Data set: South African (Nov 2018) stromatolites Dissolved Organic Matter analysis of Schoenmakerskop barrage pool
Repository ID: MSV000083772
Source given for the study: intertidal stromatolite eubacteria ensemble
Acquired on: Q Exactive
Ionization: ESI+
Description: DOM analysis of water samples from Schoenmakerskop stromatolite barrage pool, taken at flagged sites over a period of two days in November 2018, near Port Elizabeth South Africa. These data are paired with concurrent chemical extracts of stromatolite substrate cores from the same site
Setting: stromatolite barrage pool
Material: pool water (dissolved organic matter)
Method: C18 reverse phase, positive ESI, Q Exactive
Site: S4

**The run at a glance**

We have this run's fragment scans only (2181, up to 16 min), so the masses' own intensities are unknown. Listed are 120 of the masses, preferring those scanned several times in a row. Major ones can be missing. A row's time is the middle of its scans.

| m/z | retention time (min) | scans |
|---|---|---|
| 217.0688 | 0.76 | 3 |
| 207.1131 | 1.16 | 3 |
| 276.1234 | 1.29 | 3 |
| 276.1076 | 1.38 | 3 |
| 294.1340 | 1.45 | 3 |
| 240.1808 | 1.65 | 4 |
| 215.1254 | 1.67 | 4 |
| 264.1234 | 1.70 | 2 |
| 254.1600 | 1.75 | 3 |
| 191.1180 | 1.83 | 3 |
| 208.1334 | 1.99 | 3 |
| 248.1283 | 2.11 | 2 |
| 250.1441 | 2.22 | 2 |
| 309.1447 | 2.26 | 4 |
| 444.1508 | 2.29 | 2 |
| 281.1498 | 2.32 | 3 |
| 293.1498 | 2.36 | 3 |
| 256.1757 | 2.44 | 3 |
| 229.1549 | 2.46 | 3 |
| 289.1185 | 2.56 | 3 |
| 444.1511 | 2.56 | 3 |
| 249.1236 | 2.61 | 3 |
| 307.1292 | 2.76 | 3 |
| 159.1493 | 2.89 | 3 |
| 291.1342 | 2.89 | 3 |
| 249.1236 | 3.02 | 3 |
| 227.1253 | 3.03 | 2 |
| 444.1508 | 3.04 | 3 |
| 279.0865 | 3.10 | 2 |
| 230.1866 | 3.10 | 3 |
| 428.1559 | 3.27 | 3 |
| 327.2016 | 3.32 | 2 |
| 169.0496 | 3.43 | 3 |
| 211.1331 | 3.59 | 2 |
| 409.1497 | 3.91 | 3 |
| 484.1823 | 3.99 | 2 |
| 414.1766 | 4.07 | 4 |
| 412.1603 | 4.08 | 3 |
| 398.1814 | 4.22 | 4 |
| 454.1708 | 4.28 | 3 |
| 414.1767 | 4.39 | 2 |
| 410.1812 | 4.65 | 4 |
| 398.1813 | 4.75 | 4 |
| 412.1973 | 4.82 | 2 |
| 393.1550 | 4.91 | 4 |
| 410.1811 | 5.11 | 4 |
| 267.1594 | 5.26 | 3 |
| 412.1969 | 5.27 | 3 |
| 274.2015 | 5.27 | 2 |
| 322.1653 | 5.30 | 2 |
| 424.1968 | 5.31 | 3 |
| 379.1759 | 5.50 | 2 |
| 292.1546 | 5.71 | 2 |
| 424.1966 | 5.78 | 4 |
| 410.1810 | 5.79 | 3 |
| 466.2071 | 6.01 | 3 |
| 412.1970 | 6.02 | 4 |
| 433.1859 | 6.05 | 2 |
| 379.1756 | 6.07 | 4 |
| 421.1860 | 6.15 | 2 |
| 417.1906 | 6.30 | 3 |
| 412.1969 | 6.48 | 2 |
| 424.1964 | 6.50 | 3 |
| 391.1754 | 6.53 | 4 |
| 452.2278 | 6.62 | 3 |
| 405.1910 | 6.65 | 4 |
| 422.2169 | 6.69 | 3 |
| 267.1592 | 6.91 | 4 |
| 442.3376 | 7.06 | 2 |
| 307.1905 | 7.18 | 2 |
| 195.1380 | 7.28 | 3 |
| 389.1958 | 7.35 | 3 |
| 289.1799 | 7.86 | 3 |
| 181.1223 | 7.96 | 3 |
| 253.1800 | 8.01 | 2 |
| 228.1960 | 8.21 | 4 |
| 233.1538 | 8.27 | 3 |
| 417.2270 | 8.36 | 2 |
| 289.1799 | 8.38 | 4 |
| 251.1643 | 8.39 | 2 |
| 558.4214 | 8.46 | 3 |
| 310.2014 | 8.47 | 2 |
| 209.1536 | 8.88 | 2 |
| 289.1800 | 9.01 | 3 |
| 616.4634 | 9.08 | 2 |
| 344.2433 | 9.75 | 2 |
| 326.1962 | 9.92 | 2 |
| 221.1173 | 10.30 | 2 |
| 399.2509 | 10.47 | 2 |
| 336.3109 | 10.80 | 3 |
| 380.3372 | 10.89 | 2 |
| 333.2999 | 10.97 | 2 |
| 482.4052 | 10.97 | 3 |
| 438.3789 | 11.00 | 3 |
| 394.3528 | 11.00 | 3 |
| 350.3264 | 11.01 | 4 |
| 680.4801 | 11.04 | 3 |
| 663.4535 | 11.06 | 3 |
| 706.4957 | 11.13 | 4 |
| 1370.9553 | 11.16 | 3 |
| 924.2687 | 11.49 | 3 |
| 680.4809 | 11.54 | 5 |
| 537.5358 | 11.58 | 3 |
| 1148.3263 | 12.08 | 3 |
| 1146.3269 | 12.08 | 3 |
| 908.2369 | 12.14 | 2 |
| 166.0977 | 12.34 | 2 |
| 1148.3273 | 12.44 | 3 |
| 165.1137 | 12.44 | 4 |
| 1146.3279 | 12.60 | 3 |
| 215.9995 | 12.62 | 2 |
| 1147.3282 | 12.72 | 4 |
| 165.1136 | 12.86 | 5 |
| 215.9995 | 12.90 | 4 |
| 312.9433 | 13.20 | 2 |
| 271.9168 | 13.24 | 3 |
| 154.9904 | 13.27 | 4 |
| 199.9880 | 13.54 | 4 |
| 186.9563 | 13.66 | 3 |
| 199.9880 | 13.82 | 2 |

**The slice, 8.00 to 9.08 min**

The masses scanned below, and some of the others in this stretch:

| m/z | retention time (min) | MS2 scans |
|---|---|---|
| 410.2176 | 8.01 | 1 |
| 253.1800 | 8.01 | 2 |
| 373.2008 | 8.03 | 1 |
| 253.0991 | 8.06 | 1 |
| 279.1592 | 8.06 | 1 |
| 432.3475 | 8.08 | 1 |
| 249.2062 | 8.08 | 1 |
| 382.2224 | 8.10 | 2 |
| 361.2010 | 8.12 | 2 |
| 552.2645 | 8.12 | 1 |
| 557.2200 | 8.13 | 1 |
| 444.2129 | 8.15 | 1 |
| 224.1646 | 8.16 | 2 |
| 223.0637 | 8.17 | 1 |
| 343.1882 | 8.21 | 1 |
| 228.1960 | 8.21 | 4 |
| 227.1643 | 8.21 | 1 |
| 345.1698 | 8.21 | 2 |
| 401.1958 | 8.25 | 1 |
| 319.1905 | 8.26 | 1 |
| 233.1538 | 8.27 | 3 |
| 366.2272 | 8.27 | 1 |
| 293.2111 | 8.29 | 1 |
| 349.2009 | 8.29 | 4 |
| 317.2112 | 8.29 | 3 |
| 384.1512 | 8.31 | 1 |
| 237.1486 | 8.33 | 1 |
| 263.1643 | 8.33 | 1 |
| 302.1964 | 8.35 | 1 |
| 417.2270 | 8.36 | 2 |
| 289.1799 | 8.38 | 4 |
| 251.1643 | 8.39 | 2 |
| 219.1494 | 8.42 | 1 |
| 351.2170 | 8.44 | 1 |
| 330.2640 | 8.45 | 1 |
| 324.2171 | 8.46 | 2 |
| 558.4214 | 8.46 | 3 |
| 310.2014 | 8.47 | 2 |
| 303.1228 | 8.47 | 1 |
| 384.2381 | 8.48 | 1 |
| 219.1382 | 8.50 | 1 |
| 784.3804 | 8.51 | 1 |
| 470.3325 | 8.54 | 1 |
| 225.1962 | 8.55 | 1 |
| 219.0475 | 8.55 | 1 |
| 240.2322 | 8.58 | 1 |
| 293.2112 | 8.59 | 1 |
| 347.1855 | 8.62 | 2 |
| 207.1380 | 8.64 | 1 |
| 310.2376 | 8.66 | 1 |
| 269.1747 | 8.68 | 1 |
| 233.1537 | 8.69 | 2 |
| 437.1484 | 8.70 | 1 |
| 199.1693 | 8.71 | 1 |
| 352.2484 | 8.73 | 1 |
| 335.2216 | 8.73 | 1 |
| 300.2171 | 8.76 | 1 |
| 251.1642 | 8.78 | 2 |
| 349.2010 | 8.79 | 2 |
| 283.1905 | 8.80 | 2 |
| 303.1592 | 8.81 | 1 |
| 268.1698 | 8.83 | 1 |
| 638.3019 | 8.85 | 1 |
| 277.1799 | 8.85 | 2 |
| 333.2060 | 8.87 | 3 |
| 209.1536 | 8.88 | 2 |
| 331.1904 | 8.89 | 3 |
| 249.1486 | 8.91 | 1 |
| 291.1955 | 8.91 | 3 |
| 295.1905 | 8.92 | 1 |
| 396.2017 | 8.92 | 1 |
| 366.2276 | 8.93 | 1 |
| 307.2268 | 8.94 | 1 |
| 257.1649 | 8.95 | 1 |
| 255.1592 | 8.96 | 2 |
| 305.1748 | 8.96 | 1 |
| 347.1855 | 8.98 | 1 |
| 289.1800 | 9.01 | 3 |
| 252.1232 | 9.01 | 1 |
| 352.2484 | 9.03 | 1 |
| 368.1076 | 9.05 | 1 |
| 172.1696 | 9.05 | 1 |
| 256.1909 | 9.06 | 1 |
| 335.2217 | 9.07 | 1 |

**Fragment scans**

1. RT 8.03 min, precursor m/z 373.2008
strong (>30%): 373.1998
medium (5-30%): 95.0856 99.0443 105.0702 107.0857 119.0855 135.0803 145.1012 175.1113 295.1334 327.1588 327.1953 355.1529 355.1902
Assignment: Composition C22H29O5+; not identified further.

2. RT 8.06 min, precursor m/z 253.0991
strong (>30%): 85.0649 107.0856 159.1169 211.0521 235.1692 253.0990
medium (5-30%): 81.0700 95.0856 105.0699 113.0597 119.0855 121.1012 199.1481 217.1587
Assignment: Neutral losses: C3H6 to 211.0521. Tentative composition C18H14Na+. This ion alone may not settle the call.

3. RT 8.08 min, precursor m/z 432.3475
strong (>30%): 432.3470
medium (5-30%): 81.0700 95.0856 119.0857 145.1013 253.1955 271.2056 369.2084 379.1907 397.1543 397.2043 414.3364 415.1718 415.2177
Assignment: Neutral losses: H2O to 414.3364. Tentative composition C27H46NO3+.

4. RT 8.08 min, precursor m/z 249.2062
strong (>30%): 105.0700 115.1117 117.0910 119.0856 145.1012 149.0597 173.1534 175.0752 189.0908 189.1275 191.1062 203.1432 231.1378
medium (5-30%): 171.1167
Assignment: C13H29O4+; most likely C13H28O4 as [M+H]+. No structure assigned.

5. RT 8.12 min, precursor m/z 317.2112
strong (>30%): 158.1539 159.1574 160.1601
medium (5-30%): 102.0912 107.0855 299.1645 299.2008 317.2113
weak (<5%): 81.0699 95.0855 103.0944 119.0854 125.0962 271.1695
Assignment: Composition C20H29O3+; not identified further. Some main peaks are unassigned, so the spectrum may be mixed.

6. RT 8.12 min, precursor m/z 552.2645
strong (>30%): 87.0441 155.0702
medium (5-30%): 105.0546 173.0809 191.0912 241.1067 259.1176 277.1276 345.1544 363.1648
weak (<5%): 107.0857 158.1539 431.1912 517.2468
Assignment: Likely CC(O)CC(=O)OC(C)CC(=O)OC(C)CC(=O)OC(C)CC(=O)OC(C)CC(=O)OC(C)CC(=O)O (C24H38O13, [M+NH4]+).
Possible structures for C24H38O13 [M+NH4]+ (probability):
  CC(O)CC(=O)OC(C)CC(=O)OC(C)CC(=O)OC(C)CC(=O)OC(C)CC(=O)OC(C)CC(=O)O, p=0.75
  not listed, p=0.25

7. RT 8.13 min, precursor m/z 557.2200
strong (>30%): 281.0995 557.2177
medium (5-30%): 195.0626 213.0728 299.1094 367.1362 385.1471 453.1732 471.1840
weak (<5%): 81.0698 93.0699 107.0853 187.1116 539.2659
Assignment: Elutes with scan 6, and the two masses fit one molecule, C24H38O13, as [M+NH4]+ there and [M+Na]+ here. Likely CC(O)CC(=O)OC(C)CC(=O)OC(C)CC(=O)OC(C)CC(=O)OC(C)CC(=O)OC(C)CC(=O)O (C24H38O13, [M+Na]+). Likely class: Carboxylic acids and derivatives.
Possible structures for C24H38O13 [M+Na]+ (probability):
  CC(O)CC(=O)OC(C)CC(=O)OC(C)CC(=O)OC(C)CC(=O)OC(C)CC(=O)OC(C)CC(=O)O, p=0.77
  not listed, p=0.23

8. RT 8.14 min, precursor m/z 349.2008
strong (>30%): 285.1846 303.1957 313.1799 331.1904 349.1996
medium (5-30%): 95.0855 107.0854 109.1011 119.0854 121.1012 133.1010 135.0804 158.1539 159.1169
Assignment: Neutral losses: H2O to 331.1904, 2 H2O to 313.1799, CH2O2 to 303.1957, CH2O2 + H2O to 285.1846. C20H29O5+; most likely C20H28O5 as [M+H]+. No structure assigned.

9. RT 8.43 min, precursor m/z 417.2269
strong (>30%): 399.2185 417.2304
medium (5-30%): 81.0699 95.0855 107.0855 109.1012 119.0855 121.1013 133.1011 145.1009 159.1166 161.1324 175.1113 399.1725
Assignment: Composition C24H33O6+; not identified further.

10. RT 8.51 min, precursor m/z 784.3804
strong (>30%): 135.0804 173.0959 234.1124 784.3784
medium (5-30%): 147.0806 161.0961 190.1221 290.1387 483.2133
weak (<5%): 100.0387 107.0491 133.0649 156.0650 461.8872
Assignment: Small ions: 156.0650 C7H10NO3+, 107.0491 C7H7O+. Formula: undetermined. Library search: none.

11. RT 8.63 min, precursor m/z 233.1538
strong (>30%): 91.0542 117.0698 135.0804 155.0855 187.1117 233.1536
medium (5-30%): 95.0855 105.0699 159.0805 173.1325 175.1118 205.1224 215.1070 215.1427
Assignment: Composition C15H21O2+; not identified further.

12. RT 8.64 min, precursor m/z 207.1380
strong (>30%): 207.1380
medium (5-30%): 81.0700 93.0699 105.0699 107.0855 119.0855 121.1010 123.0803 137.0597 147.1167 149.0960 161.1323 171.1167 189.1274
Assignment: Composition C13H19O2+; not identified further.

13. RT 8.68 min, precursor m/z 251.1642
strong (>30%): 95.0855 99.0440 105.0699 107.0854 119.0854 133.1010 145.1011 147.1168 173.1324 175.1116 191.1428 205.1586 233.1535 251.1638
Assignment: C15H23O3+; most likely C15H22O3 as [M+H]+. No structure assigned.

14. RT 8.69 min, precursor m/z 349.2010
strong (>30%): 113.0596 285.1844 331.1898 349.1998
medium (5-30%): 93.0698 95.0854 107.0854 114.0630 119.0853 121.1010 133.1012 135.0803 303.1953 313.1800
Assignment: C20H29O5+; most likely C20H28O5 as [M+H]+. No structure assigned.

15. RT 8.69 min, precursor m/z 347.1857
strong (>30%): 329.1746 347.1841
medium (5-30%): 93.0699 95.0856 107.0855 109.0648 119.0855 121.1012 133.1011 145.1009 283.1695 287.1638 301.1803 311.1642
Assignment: Composition C20H27O5+; not identified further.

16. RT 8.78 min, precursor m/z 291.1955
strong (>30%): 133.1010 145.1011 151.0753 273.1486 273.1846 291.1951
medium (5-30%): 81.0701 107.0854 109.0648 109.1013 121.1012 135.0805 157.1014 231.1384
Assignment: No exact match. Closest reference: Dihydroartemisinin, CC1CCC2C(C)C(O)OC3OC4(C)CCC1C32OO4 ([M+H-2H2O]+ 249.1485), shifted by +42.0470 (+C3H6). That gives C18H27O3+. The formula is firmer than the structure.

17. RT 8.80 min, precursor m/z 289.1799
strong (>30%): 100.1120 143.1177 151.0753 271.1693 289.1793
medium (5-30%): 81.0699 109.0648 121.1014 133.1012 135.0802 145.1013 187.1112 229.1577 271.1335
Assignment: Composition C18H25O3+; not identified further.

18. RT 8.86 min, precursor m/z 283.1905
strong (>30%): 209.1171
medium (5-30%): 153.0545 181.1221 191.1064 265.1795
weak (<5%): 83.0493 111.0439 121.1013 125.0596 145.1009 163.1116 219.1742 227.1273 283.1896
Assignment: C16H27O4+; most likely C16H26O4 as [M+H]+. No structure assigned.

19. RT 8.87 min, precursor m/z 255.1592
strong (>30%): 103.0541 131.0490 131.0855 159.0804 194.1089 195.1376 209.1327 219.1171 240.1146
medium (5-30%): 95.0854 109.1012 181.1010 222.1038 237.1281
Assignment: Neutral losses: C2H4O2 to 195.1376, C6H10O4 to 109.1012. Tentative composition C14H23O4+.
Possible structures for C14H22O4 [M+H]+ (probability):
  aspergillide A, CC1CCCC=CC2CCC(O)C(CC(=O)O1)O2, p=0.15
  not listed, p=0.85

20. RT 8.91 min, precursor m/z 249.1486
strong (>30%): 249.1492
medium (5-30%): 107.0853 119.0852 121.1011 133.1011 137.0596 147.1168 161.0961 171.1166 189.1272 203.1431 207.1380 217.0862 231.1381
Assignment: Composition C15H21O3+; not identified further.
Possible structures for C15H20O3 [M+H]+ (probability):
  Dermatolactone, C=CC1=C(C2COC3OC(=O)CC32)CC(C)(C)C1, p=0.04
  Terrecyclic Acid, C=C1C(=O)CC2C3CCC(C(=O)O)C12CC3(C)C, p=0.04
  CC1=CC2CC3(C(=O)OC4OC43)C(C)(C)C2CC1, p=0.03
  not listed, p=0.89

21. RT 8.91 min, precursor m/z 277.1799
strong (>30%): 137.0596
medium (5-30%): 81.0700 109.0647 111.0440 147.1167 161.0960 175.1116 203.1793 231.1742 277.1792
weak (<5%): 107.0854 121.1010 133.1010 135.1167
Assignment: Composition C17H25O3+; not identified further.

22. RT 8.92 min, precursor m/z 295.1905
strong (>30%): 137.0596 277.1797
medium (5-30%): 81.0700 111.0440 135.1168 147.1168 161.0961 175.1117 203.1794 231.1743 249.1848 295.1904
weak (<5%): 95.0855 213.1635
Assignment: C17H27O4+; most likely C17H26O4 as [M+H]+. No structure assigned.

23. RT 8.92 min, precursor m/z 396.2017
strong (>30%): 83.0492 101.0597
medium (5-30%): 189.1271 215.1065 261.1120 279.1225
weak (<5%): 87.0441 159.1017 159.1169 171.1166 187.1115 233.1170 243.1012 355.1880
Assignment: C20H30NO7+; most likely C20H26O7 as [M+NH4]+. No structure assigned.

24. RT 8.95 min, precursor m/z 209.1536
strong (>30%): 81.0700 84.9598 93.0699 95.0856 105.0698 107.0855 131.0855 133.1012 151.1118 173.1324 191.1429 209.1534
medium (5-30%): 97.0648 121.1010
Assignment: Composition C13H21O2+; not identified further.

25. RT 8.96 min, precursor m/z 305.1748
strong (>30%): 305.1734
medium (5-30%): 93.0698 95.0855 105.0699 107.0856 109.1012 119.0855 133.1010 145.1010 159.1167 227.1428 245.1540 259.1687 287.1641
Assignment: Composition C18H25O4+; not identified further.

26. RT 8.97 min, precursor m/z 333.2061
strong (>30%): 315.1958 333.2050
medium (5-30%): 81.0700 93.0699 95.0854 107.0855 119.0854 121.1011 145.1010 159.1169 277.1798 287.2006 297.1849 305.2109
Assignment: Composition C20H29O4+; not identified further.

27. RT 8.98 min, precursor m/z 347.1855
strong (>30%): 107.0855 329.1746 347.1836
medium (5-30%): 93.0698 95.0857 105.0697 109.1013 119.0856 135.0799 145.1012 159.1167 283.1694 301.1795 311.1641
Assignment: Composition C20H27O5+; not identified further.

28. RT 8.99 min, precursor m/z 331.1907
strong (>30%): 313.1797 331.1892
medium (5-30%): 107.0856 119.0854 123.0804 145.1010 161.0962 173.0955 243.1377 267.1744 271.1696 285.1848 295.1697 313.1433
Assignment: Composition C20H27O4+; not identified further.

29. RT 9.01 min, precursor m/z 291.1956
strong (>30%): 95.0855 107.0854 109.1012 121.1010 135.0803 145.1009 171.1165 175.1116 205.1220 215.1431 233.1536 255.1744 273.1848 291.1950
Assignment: Composition C18H27O3+; not identified further.

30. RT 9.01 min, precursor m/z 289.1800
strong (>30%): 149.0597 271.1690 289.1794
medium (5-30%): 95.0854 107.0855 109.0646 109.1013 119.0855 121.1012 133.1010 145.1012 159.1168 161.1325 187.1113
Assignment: Composition C18H25O3+; not identified further.

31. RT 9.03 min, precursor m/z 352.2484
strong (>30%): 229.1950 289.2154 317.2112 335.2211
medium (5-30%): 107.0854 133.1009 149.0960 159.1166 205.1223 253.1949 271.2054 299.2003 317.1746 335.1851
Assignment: C20H34NO4+; most likely C20H30O4 as [M+NH4]+. No structure assigned.

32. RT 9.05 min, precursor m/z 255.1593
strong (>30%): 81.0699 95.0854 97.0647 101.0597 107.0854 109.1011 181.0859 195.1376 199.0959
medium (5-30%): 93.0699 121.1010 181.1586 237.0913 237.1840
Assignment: Composition C14H23O4+; not identified further.

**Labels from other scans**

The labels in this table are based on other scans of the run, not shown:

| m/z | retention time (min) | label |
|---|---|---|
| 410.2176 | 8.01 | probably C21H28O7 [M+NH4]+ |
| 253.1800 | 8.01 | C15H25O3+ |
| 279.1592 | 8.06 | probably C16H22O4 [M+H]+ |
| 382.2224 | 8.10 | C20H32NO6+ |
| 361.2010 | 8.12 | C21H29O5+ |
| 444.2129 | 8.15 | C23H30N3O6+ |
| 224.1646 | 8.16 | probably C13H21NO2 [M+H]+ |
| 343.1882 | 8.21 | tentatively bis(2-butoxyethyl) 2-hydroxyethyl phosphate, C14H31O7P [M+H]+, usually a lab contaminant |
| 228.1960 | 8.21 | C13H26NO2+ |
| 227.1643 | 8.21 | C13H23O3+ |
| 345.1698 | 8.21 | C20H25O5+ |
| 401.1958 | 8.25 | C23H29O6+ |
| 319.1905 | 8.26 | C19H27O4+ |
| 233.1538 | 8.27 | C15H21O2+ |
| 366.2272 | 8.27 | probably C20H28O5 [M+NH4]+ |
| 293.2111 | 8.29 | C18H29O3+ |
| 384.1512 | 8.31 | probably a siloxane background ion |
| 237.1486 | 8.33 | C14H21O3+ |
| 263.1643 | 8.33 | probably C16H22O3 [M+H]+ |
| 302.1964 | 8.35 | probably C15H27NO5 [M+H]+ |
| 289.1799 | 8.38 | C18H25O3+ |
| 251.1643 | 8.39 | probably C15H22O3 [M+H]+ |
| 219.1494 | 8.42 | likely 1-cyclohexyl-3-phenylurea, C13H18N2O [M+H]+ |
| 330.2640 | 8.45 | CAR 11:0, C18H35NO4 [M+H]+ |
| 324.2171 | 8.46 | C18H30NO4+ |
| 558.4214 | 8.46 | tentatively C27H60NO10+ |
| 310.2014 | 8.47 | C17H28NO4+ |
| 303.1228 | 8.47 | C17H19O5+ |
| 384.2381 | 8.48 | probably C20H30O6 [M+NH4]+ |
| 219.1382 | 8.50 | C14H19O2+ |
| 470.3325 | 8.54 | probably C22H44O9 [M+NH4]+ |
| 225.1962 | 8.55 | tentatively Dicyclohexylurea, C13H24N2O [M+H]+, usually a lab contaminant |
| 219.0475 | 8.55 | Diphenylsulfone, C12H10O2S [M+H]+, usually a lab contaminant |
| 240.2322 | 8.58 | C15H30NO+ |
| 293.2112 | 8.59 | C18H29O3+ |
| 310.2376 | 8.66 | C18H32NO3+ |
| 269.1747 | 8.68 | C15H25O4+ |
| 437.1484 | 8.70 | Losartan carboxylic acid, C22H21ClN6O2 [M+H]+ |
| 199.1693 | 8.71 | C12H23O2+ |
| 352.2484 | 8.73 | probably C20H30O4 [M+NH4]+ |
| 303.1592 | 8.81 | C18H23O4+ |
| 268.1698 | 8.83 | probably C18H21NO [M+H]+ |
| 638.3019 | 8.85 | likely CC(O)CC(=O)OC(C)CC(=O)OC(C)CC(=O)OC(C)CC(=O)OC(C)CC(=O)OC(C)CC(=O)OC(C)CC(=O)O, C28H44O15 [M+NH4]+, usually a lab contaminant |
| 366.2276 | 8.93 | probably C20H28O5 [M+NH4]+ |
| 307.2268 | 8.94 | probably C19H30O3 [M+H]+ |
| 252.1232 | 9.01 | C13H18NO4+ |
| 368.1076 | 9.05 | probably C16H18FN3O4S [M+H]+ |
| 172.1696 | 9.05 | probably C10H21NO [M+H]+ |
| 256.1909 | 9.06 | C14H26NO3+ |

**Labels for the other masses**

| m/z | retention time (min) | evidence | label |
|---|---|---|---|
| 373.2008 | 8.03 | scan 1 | C22H29O5+ |
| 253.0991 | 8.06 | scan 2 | tentatively C18H14Na+ |
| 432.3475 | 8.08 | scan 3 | tentatively C27H46NO3+ |
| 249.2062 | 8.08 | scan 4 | probably C13H28O4 [M+H]+ |
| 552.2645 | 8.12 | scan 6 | likely CC(O)CC(=O)OC(C)CC(=O)OC(C)CC(=O)OC(C)CC(=O)OC(C)CC(=O)OC(C)CC(=O)O, C24H38O13 [M+NH4]+, usually a lab contaminant |
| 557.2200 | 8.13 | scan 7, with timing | probably [M+Na]+ of the molecule that gives 552.2645 (C24H38O13), usually a lab contaminant |
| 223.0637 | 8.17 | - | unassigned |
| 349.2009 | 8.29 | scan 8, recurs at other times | probably C20H28O5 [M+H]+ (perhaps background, or a peak's tail) |
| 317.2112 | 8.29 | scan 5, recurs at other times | probably C20H29O3+ (the spectrum may be mixed) (perhaps background, or a peak's tail) |
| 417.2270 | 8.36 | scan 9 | C24H33O6+ |
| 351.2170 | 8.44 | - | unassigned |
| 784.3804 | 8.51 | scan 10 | unassigned |
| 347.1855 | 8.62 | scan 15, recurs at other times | C20H27O5+ (perhaps background, or a peak's tail) |
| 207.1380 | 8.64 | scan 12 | C13H19O2+ |
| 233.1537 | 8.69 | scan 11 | C15H21O2+ |
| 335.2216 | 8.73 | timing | probably [M+H]+ of the molecule that gives 352.2484 (C20H30O4) |
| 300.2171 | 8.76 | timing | probably [M+NH4]+ of the molecule that gives 283.1905 (C16H26O4) |
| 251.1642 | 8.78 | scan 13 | probably C15H22O3 [M+H]+ |
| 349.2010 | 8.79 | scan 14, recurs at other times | probably C20H28O5 [M+H]+ (perhaps background, or a peak's tail) |
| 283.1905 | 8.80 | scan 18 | probably C16H26O4 [M+H]+ |
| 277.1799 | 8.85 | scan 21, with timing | probably [M+H-H2O]+ of the molecule that gives 295.1905 (C17H26O4) |
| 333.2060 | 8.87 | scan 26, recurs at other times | C20H29O4+ (perhaps background, or a peak's tail) |
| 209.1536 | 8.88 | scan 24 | C13H21O2+ |
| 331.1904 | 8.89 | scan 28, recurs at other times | C20H27O4+ (perhaps background, or a peak's tail) |
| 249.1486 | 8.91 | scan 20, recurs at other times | C15H21O3+ (perhaps background, or a peak's tail) |
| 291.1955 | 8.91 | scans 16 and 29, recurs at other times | C18H27O3+ (perhaps background, or a peak's tail) |
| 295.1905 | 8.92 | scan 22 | probably C17H26O4 [M+H]+ |
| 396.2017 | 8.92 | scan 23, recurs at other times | probably C20H26O7 [M+NH4]+ (perhaps background, or a peak's tail) |
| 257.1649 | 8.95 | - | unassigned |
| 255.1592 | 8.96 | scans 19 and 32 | tentatively C14H23O4+ |
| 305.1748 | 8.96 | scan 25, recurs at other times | C18H25O4+ (perhaps background, or a peak's tail) |
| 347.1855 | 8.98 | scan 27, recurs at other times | C20H27O5+ (perhaps background, or a peak's tail) |
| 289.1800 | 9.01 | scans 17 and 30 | C18H25O3+ |
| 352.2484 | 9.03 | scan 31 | probably C20H30O4 [M+NH4]+ |
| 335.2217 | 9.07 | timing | probably [M+H]+ of the molecule that gives 352.2484 (C20H30O4) |

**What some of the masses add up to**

- At 8.12 min, 2 masses probably come from one molecule, likely CC(O)CC(=O)OC(C)CC(=O)OC(C)CC(=O)OC(C)CC(=O)OC(C)CC(=O)OC(C)CC(=O)O (C24H38O13), usually a lab contaminant: 552.2645 [M+NH4]+ and 557.2200 [M+Na]+.
- At 8.73 min, 2 masses probably come from one molecule, C20H30O4: 352.2484 [M+NH4]+ and 335.2216 [M+H]+.
- At 8.80 min, 2 masses probably come from one molecule, C16H26O4: 283.1905 [M+H]+ and 300.2171 [M+NH4]+.
- At 8.92 min, 2 masses probably come from one molecule, C17H26O4: 295.1905 [M+H]+ and 277.1799 [M+H-H2O]+.
- At 9.03 min, 2 masses probably come from one molecule, C20H30O4: 352.2484 [M+NH4]+ and 335.2217 [M+H]+.